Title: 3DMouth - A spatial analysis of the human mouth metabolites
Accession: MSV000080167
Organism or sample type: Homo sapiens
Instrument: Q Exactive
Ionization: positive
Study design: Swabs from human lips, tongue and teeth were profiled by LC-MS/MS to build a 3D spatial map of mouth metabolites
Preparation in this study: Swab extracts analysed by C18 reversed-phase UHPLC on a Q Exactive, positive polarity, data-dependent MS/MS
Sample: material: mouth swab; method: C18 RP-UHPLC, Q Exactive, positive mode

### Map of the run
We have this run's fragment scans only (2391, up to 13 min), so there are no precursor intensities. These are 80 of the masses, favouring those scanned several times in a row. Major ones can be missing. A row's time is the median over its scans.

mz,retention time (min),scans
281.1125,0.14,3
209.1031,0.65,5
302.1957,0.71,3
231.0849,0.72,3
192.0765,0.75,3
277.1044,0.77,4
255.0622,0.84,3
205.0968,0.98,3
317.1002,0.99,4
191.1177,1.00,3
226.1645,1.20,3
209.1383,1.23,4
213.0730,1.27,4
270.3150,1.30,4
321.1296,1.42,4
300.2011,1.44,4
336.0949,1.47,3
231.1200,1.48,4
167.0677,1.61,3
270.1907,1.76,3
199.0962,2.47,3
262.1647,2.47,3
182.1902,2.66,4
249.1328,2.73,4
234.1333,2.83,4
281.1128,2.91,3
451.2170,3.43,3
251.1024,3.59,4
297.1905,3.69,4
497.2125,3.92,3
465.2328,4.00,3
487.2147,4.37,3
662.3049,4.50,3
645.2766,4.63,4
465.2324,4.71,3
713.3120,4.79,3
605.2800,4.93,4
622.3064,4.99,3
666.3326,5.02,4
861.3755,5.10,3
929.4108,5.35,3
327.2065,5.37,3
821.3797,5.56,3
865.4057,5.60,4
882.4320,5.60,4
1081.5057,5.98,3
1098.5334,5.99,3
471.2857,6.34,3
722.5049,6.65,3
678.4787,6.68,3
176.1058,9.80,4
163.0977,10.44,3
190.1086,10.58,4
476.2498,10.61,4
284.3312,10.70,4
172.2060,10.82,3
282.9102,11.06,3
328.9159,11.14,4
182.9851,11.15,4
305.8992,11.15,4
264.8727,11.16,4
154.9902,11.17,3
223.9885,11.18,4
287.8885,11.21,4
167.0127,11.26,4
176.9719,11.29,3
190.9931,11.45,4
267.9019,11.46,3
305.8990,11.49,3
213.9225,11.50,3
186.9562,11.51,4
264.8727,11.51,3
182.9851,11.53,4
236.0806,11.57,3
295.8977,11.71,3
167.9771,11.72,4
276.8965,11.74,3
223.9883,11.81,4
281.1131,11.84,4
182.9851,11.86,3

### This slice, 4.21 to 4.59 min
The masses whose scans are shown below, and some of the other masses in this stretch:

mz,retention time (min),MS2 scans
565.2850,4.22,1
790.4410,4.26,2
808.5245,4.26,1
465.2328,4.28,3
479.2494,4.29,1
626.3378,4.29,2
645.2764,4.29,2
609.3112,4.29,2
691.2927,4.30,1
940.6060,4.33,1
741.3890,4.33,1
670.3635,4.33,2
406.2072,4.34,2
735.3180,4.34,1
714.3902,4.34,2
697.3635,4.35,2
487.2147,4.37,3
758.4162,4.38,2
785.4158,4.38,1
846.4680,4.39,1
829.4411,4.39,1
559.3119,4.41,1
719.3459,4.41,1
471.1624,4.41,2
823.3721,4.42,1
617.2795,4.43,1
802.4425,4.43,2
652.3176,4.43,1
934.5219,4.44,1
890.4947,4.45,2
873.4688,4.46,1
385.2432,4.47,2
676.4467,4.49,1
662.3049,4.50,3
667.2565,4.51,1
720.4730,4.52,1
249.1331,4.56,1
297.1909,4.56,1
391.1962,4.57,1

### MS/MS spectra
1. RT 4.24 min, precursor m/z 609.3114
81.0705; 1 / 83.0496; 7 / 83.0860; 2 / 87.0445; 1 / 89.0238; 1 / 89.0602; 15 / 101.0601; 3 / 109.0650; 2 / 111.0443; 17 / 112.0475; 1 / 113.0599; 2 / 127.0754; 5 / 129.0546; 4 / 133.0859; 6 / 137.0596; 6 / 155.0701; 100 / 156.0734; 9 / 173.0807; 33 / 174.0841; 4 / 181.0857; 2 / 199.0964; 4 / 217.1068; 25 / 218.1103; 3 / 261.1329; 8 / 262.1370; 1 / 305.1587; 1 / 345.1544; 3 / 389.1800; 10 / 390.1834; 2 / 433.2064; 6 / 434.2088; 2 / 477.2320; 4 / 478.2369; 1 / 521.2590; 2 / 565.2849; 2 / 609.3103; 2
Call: Tentative composition C28H49O14+. Confidence 0.85.
Annotated peaks:
83.0496 = C5H7O+
89.0602 = C4H9O2+
111.0443 = C6H7O2+
127.0754 = C7H11O2+
129.0546 = C6H9O3+
133.0859 = C6H13O3+
137.0596 = C8H9O2+
217.1068 = C10H17O5+
261.1329 = C12H21O6+
389.1800 = C18H29O9+
433.2064 = C20H33O10+
477.2320 = C22H37O11+
609.3103 = C28H49O14+ precursor

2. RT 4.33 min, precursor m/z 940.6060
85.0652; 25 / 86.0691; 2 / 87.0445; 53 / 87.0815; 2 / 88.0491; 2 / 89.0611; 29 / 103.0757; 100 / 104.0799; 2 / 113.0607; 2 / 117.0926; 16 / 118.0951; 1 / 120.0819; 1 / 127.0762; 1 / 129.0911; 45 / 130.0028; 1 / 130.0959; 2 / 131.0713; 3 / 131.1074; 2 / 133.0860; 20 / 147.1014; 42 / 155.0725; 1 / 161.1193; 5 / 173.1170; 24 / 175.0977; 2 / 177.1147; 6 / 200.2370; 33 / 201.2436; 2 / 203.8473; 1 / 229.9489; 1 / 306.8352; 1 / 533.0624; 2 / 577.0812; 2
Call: By mass alone: 117.0926 C6H13O2+, 89.0611 C4H9O2+, 87.0445 C4H7O2+. No formula scored well. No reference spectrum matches.

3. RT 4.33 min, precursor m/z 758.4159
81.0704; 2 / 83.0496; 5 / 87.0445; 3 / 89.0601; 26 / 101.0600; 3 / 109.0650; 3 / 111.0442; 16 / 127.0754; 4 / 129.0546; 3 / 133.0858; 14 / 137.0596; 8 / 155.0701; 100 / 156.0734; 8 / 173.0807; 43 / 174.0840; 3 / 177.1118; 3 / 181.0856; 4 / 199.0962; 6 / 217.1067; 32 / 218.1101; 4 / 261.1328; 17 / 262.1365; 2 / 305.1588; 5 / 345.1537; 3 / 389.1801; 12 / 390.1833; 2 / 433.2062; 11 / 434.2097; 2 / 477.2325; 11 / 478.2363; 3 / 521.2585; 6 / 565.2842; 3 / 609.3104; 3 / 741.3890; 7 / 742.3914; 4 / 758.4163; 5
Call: Tentative composition C34H64NO17+. Confidence 0.60.
Annotated peaks:
83.0496 = C5H7O+
89.0601 = C4H9O2+
111.0442 = C6H7O2+
133.0858 = C6H13O3+
137.0596 = C8H9O2+
181.0856 = C10H13O3+
199.0962 = C10H15O4+
217.1067 = C10H17O5+
261.1328 = C12H21O6+
305.1588 = C14H25O7+
389.1801 = C18H29O9+
433.2062 = C20H33O10+
477.2325 = C22H37O11+
521.2585 = C24H41O12+
741.3890 = C34H61O17+ (loss of NH3)
758.4163 = C34H64NO17+ precursor

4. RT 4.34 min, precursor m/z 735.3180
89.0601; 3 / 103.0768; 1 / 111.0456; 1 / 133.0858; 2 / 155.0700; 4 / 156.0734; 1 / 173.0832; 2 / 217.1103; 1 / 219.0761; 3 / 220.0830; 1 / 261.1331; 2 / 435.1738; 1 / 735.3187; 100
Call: Likely formula C32H56O16 ([M+K]+, ion C32H56KO16+). Another ion of the same compound would help confirm this. Confidence 0.78.
Annotated peaks:
89.0601 = C4H9O2+
103.0768 = C5H11O2+
111.0456 = C6H7O2+
133.0858 = C6H13O3+
261.1331 = C12H21O6+
435.1738 = C15H31O14+
735.3187 = C32H56KO16+ precursor

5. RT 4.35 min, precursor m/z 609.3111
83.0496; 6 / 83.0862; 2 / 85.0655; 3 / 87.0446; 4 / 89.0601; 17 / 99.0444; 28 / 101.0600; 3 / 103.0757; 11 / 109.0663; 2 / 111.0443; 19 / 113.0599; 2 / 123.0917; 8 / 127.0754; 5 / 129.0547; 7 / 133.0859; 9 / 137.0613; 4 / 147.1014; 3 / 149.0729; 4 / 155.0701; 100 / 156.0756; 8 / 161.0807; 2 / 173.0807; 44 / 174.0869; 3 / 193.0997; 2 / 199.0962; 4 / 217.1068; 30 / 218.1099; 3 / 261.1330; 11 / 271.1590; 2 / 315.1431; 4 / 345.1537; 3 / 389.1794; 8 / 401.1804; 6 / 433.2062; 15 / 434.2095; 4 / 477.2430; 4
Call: Tentative composition C28H49O14+. Confidence 0.80.
Annotated peaks:
83.0496 = C5H7O+
89.0601 = C4H9O2+
99.0444 = C5H7O2+
103.0757 = C5H11O2+
111.0443 = C6H7O2+
127.0754 = C7H11O2+
129.0547 = C6H9O3+
133.0859 = C6H13O3+
217.1068 = C10H17O5+
261.1330 = C12H21O6+
315.1431 = C15H23O7+
389.1794 = C18H29O9+
401.1804 = C19H29O9+
433.2062 = C20H33O10+

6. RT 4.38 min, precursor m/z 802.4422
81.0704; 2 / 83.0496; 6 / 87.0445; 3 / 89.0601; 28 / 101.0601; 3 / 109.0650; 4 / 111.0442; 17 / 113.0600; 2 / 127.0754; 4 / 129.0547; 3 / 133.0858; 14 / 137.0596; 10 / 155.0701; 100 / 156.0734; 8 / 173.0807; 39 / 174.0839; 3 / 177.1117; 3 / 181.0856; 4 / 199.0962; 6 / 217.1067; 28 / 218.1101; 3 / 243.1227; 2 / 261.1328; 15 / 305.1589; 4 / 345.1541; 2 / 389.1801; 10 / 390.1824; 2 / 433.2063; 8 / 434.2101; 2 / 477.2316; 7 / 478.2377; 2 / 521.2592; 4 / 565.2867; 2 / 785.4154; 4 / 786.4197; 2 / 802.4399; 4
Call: Tentative composition C36H68NO18+. Confidence 0.81.
Annotated peaks:
83.0496 = C5H7O+
89.0601 = C4H9O2+
111.0442 = C6H7O2+
133.0858 = C6H13O3+
137.0596 = C8H9O2+
181.0856 = C10H13O3+
199.0962 = C10H15O4+
217.1067 = C10H17O5+
261.1328 = C12H21O6+
389.1801 = C18H29O9+
477.2316 = C22H37O11+
521.2592 = C24H41O12+
802.4399 = C36H68NO18+ precursor

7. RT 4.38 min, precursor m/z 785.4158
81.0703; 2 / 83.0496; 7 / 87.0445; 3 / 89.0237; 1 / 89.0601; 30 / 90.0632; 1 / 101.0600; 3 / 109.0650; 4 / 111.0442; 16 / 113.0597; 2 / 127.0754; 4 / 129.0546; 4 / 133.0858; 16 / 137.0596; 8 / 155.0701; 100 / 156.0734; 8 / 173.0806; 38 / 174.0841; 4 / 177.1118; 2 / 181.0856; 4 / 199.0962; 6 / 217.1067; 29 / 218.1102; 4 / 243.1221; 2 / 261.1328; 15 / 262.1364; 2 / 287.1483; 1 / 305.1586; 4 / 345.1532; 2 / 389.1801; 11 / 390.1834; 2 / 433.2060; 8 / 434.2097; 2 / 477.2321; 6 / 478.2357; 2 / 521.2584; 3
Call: Tentative composition C36H65O18+. Another ion of the same compound would help confirm this. Confidence 0.77.
Annotated peaks:
83.0496 = C5H7O+
89.0601 = C4H9O2+
111.0442 = C6H7O2+
127.0754 = C7H11O2+
129.0546 = C6H9O3+
133.0858 = C6H13O3+
137.0596 = C8H9O2+
181.0856 = C10H13O3+
199.0962 = C10H15O4+
217.1067 = C10H17O5+
261.1328 = C12H21O6+
389.1801 = C18H29O9+
433.2060 = C20H33O10+
477.2321 = C22H37O11+

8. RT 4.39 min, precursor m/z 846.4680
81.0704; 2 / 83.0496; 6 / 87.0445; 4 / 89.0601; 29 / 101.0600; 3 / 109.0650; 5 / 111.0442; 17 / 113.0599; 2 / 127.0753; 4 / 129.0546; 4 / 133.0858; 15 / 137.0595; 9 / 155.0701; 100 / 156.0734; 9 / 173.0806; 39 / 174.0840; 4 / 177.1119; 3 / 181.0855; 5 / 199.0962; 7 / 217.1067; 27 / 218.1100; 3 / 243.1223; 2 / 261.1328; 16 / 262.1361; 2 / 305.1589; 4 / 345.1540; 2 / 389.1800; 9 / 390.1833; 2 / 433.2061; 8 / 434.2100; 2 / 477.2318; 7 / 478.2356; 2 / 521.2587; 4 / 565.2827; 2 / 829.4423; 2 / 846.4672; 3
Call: Tentative composition C38H72NO19+. Confidence 0.53.
Annotated peaks:
83.0496 = C5H7O+
87.0445 = C4H7O2+
89.0601 = C4H9O2+
109.0650 = C7H9O+
111.0442 = C6H7O2+
127.0753 = C7H11O2+
129.0546 = C6H9O3+
133.0858 = C6H13O3+
137.0595 = C8H9O2+
181.0855 = C10H13O3+
199.0962 = C10H15O4+
217.1067 = C10H17O5+
261.1328 = C12H21O6+
305.1589 = C14H25O7+
389.1800 = C18H29O9+
477.2318 = C22H37O11+
846.4672 = C38H72NO19+ precursor

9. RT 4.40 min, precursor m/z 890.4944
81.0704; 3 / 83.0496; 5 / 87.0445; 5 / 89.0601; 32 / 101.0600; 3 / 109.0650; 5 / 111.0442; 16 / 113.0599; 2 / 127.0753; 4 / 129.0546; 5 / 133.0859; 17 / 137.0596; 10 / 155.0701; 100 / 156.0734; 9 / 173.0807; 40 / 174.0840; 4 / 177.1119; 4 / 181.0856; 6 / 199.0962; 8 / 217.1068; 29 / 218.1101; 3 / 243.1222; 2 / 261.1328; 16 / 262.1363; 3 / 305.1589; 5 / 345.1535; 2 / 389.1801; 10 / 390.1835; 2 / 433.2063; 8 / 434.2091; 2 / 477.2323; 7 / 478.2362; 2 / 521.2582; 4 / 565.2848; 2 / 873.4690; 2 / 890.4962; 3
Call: Tentative composition C40H76NO20+. Confidence 0.85.
Annotated peaks:
83.0496 = C5H7O+
87.0445 = C4H7O2+
89.0601 = C4H9O2+
109.0650 = C7H9O+
111.0442 = C6H7O2+
127.0753 = C7H11O2+
129.0546 = C6H9O3+
133.0859 = C6H13O3+
137.0596 = C8H9O2+
181.0856 = C10H13O3+
199.0962 = C10H15O4+
217.1068 = C10H17O5+
261.1328 = C12H21O6+
305.1589 = C14H25O7+
389.1801 = C18H29O9+
521.2582 = C24H41O12+
890.4962 = C40H76NO20+ precursor

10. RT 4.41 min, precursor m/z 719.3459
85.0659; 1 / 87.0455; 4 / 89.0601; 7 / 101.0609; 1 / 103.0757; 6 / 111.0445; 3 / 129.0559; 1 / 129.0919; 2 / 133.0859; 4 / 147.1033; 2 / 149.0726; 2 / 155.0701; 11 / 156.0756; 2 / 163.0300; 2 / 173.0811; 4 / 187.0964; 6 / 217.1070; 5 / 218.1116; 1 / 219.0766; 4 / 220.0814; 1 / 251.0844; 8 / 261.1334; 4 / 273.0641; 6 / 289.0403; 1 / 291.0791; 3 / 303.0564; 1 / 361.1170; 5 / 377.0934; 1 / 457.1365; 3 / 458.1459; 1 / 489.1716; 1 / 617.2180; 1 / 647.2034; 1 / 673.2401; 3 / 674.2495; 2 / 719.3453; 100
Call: Appears at about the same time as scan 4, and together they fit one molecule, C32H56O16, as [M+K]+ there and [M+Na]+ here. The ion is then C32H56NaO16+.
Annotated peaks:
85.0659 = C5H9O+
87.0455 = C4H7O2+
89.0601 = C4H9O2+
101.0609 = C5H9O2+
103.0757 = C5H11O2+
111.0445 = C6H7O2+
129.0559 = C6H9O3+
129.0919 = C7H13O2+
133.0859 = C6H13O3+
147.1033 = C7H15O3+
273.0641 = C11H13O8+
289.0403 = C7H13O12+
303.0564 = C8H15O12+
457.1365 = C18H26NaO12+
719.3453 = C32H56NaO16+ precursor

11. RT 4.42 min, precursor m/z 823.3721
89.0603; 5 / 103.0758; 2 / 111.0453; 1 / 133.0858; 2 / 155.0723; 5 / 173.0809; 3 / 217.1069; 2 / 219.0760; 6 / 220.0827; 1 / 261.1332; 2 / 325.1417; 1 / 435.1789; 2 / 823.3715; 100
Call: Tentative composition C36H64KO18+. Another ion of the same compound would help confirm this. Confidence 0.67.
Annotated peaks:
89.0603 = C4H9O2+
103.0758 = C5H11O2+
111.0453 = C6H7O2+
133.0858 = C6H13O3+
217.1069 = C10H17O5+
261.1332 = C12H21O6+
823.3715 = C36H64KO18+ precursor

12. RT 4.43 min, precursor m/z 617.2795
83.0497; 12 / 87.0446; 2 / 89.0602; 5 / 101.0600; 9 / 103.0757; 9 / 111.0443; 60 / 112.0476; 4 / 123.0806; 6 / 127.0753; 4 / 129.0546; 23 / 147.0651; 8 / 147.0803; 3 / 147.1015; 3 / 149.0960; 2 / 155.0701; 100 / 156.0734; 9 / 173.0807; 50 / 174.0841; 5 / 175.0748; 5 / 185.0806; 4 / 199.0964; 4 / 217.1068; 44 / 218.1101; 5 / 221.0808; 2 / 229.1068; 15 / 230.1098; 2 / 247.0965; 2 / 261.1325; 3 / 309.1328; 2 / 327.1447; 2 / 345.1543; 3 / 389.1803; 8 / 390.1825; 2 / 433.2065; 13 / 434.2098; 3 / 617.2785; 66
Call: Likely formula C27H46O14 ([M+Na]+, ion C27H46NaO14+). Another ion of the same compound would help confirm this. Confidence 0.73.
Annotated peaks:
83.0497 = C5H7O+
89.0602 = C4H9O2+
101.0600 = C5H9O2+
103.0757 = C5H11O2+
111.0443 = C6H7O2+
123.0806 = C8H11O+
127.0753 = C7H11O2+
129.0546 = C6H9O3+
147.0651 = C6H11O4+
617.2785 = C27H46NaO14+ precursor

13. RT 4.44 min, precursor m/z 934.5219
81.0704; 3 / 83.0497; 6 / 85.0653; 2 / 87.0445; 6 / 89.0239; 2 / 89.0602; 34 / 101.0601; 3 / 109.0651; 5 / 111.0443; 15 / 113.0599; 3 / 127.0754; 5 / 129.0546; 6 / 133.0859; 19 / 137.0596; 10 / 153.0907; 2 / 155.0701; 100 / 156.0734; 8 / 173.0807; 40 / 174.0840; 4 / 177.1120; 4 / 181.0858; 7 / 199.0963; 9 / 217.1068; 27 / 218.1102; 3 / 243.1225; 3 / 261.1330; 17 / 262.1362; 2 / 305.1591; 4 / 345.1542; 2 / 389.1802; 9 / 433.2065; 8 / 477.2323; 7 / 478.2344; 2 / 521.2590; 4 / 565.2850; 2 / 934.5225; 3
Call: By mass alone: 89.0602 C4H9O2+, 87.0445 C4H7O2+. No formula scored well. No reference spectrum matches.

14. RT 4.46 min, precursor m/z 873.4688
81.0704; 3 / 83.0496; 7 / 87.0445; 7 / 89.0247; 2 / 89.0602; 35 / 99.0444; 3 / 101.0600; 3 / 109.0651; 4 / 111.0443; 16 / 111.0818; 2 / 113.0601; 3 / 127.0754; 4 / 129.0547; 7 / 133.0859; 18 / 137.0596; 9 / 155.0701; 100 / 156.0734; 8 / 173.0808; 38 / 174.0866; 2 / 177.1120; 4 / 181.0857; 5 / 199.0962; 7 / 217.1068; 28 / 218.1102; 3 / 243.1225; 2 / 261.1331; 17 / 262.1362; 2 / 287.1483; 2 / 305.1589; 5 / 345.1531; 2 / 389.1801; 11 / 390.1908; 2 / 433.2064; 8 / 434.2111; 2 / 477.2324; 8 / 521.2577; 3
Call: Tentative composition C40H73O20+. Another ion of the same compound would help confirm this. Confidence 0.56.
Annotated peaks:
83.0496 = C5H7O+
87.0445 = C4H7O2+
89.0602 = C4H9O2+
109.0651 = C7H9O+
111.0443 = C6H7O2+
127.0754 = C7H11O2+
129.0547 = C6H9O3+
133.0859 = C6H13O3+
137.0596 = C8H9O2+
177.1120 = C8H17O4+
181.0857 = C10H13O3+
199.0962 = C10H15O4+
217.1068 = C10H17O5+
261.1331 = C12H21O6+
305.1589 = C14H25O7+
389.1801 = C18H29O9+

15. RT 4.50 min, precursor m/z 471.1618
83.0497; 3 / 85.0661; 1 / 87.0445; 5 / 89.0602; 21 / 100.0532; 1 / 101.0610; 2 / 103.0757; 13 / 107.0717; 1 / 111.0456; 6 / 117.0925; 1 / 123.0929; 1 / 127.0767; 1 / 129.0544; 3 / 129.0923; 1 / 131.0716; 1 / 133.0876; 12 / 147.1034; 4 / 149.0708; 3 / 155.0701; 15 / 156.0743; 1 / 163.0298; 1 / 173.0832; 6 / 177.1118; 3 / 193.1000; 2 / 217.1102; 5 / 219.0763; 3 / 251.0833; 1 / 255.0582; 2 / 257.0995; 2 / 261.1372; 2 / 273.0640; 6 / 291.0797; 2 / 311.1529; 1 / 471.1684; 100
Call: Tentative composition C20H32KO10+. Confidence 0.57.
Annotated peaks:
83.0497 = C5H7O+
85.0661 = C5H9O+
87.0445 = C4H7O2+
89.0602 = C4H9O2+
101.0610 = C5H9O2+
103.0757 = C5H11O2+
107.0717 = C4H11O3+
111.0456 = C6H7O2+
117.0925 = C6H13O2+
127.0767 = C7H11O2+
129.0544 = C6H9O3+
129.0923 = C7H13O2+
131.0716 = C6H11O3+
133.0876 = C6H13O3+
147.1034 = C7H15O3+
177.1118 = C8H17O4+
219.0763 = C11H16KO2+
251.0833 = C15H16KO+
255.0582 = C17H12K+
257.0995 = C19H13O+
273.0640 = C11H13O8+
291.0797 = C17H16KO2+
311.1529 = C16H23O6+
471.1684 = C20H32KO10+ precursor
Possible structures for C20H32O10 [M+K]+ (probability):
1,4,7,14,17,20-hexaoxacyclohexacosane-8,13,21,26-tetrone, O=C1CCCCC(=O)OCCOCCOC(=O)CCCCC(=O)OCCOCCO1, p=0.49
other, p=0.51

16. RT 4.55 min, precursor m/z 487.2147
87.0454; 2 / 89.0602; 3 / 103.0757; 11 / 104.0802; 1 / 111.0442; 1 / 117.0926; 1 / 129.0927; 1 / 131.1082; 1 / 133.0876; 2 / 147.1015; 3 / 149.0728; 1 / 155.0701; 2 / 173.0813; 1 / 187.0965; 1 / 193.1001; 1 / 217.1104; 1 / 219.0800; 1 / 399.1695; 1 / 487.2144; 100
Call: Likely formula C21H36O11 ([M+Na]+, ion C21H36NaO11+). Another ion of the same compound would help confirm this. Confidence 0.80.
Annotated peaks:
87.0454 = C4H7O2+
89.0602 = C4H9O2+
103.0757 = C5H11O2+
111.0442 = C6H7O2+
117.0926 = C6H13O2+
129.0927 = C7H13O2+
131.1082 = C7H15O2+
133.0876 = C6H13O3+
147.1015 = C7H15O3+
399.1695 = C19H27O9+
487.2144 = C21H36NaO11+ precursor

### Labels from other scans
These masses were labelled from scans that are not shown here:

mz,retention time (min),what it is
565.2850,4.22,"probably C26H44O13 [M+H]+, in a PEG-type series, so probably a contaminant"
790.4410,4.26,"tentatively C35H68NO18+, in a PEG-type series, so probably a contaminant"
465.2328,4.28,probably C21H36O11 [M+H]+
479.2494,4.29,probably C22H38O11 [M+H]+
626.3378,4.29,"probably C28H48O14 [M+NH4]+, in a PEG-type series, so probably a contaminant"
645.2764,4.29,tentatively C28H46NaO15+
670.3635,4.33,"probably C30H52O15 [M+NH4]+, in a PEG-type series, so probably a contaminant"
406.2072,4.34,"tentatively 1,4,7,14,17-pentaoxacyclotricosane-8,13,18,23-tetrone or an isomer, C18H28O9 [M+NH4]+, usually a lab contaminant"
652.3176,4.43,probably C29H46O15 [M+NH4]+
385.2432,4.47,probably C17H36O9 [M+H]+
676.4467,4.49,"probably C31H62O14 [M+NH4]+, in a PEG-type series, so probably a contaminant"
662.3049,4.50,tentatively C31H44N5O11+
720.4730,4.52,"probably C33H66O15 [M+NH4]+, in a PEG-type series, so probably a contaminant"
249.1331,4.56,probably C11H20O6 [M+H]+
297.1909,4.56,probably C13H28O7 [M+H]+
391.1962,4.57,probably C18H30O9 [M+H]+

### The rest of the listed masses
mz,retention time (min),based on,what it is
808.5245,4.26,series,"likely an ethoxylated polymer, one of a series 44.026 Da apart in neutral mass"
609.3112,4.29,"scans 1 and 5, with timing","probably [M+H]+ of the molecule that gives 626.3378 (C28H48O14), in a PEG-type series, so probably a contaminant"
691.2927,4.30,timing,"probably [M+K]+ of the molecule that gives 670.3635 (C30H52O15), in a PEG-type series, so probably a contaminant"
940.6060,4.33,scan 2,unassigned
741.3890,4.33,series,"likely an ethoxylated polymer, one of a series 44.026 Da apart in neutral mass"
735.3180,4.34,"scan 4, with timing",probably [M+K]+ of the molecule that gives 719.3459 (C32H56O16)
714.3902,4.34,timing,probably [M+NH4]+ of the molecule that gives 719.3459 (C32H56O16)
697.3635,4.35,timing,probably [M+H]+ of the molecule that gives 719.3459 (C32H56O16)
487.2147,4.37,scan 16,probably C21H36O11 [M+Na]+
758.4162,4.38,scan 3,"tentatively C34H64NO17+, in a PEG-type series, so probably a contaminant"
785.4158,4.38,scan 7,"tentatively C36H65O18+, in a PEG-type series, so probably a contaminant"
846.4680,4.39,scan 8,"tentatively C38H72NO19+, in a PEG-type series, so probably a contaminant"
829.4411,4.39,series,"likely an ethoxylated polymer, one of a series 44.026 Da apart in neutral mass"
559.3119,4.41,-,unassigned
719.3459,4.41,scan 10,probably C32H56O16 [M+Na]+
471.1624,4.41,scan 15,tentatively C20H32KO10+
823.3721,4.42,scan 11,tentatively C36H64KO18+
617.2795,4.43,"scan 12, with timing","probably C27H46O14 [M+Na]+, though it may just be [M+H-H2O]+ of the molecule that gives 652.3176 (C29H46O15)"
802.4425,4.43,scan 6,"tentatively C36H68NO18+, in a PEG-type series, so probably a contaminant"
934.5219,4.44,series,"likely an ethoxylated polymer, one of a series 44.026 Da apart in neutral mass"
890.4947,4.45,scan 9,"tentatively C40H76NO20+, in a PEG-type series, so probably a contaminant"
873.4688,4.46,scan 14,"tentatively C40H73O20+, in a PEG-type series, so probably a contaminant"
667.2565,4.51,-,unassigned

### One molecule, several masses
- At 4.29 min, 2 masses probably come from one molecule, C28H48O14, in a PEG-type series, so probably a contaminant: 626.3378 [M+NH4]+ and 609.3112 [M+H]+.
- At 4.33 min, 2 masses probably come from one molecule, C30H52O15, in a PEG-type series, so probably a contaminant: 670.3635 [M+NH4]+ and 691.2927 [M+K]+.
- At 4.41 min, 4 masses probably come from one molecule, C32H56O16: 719.3459 [M+Na]+, 697.3635 [M+H]+, 714.3902 [M+NH4]+ and 735.3180 [M+K]+.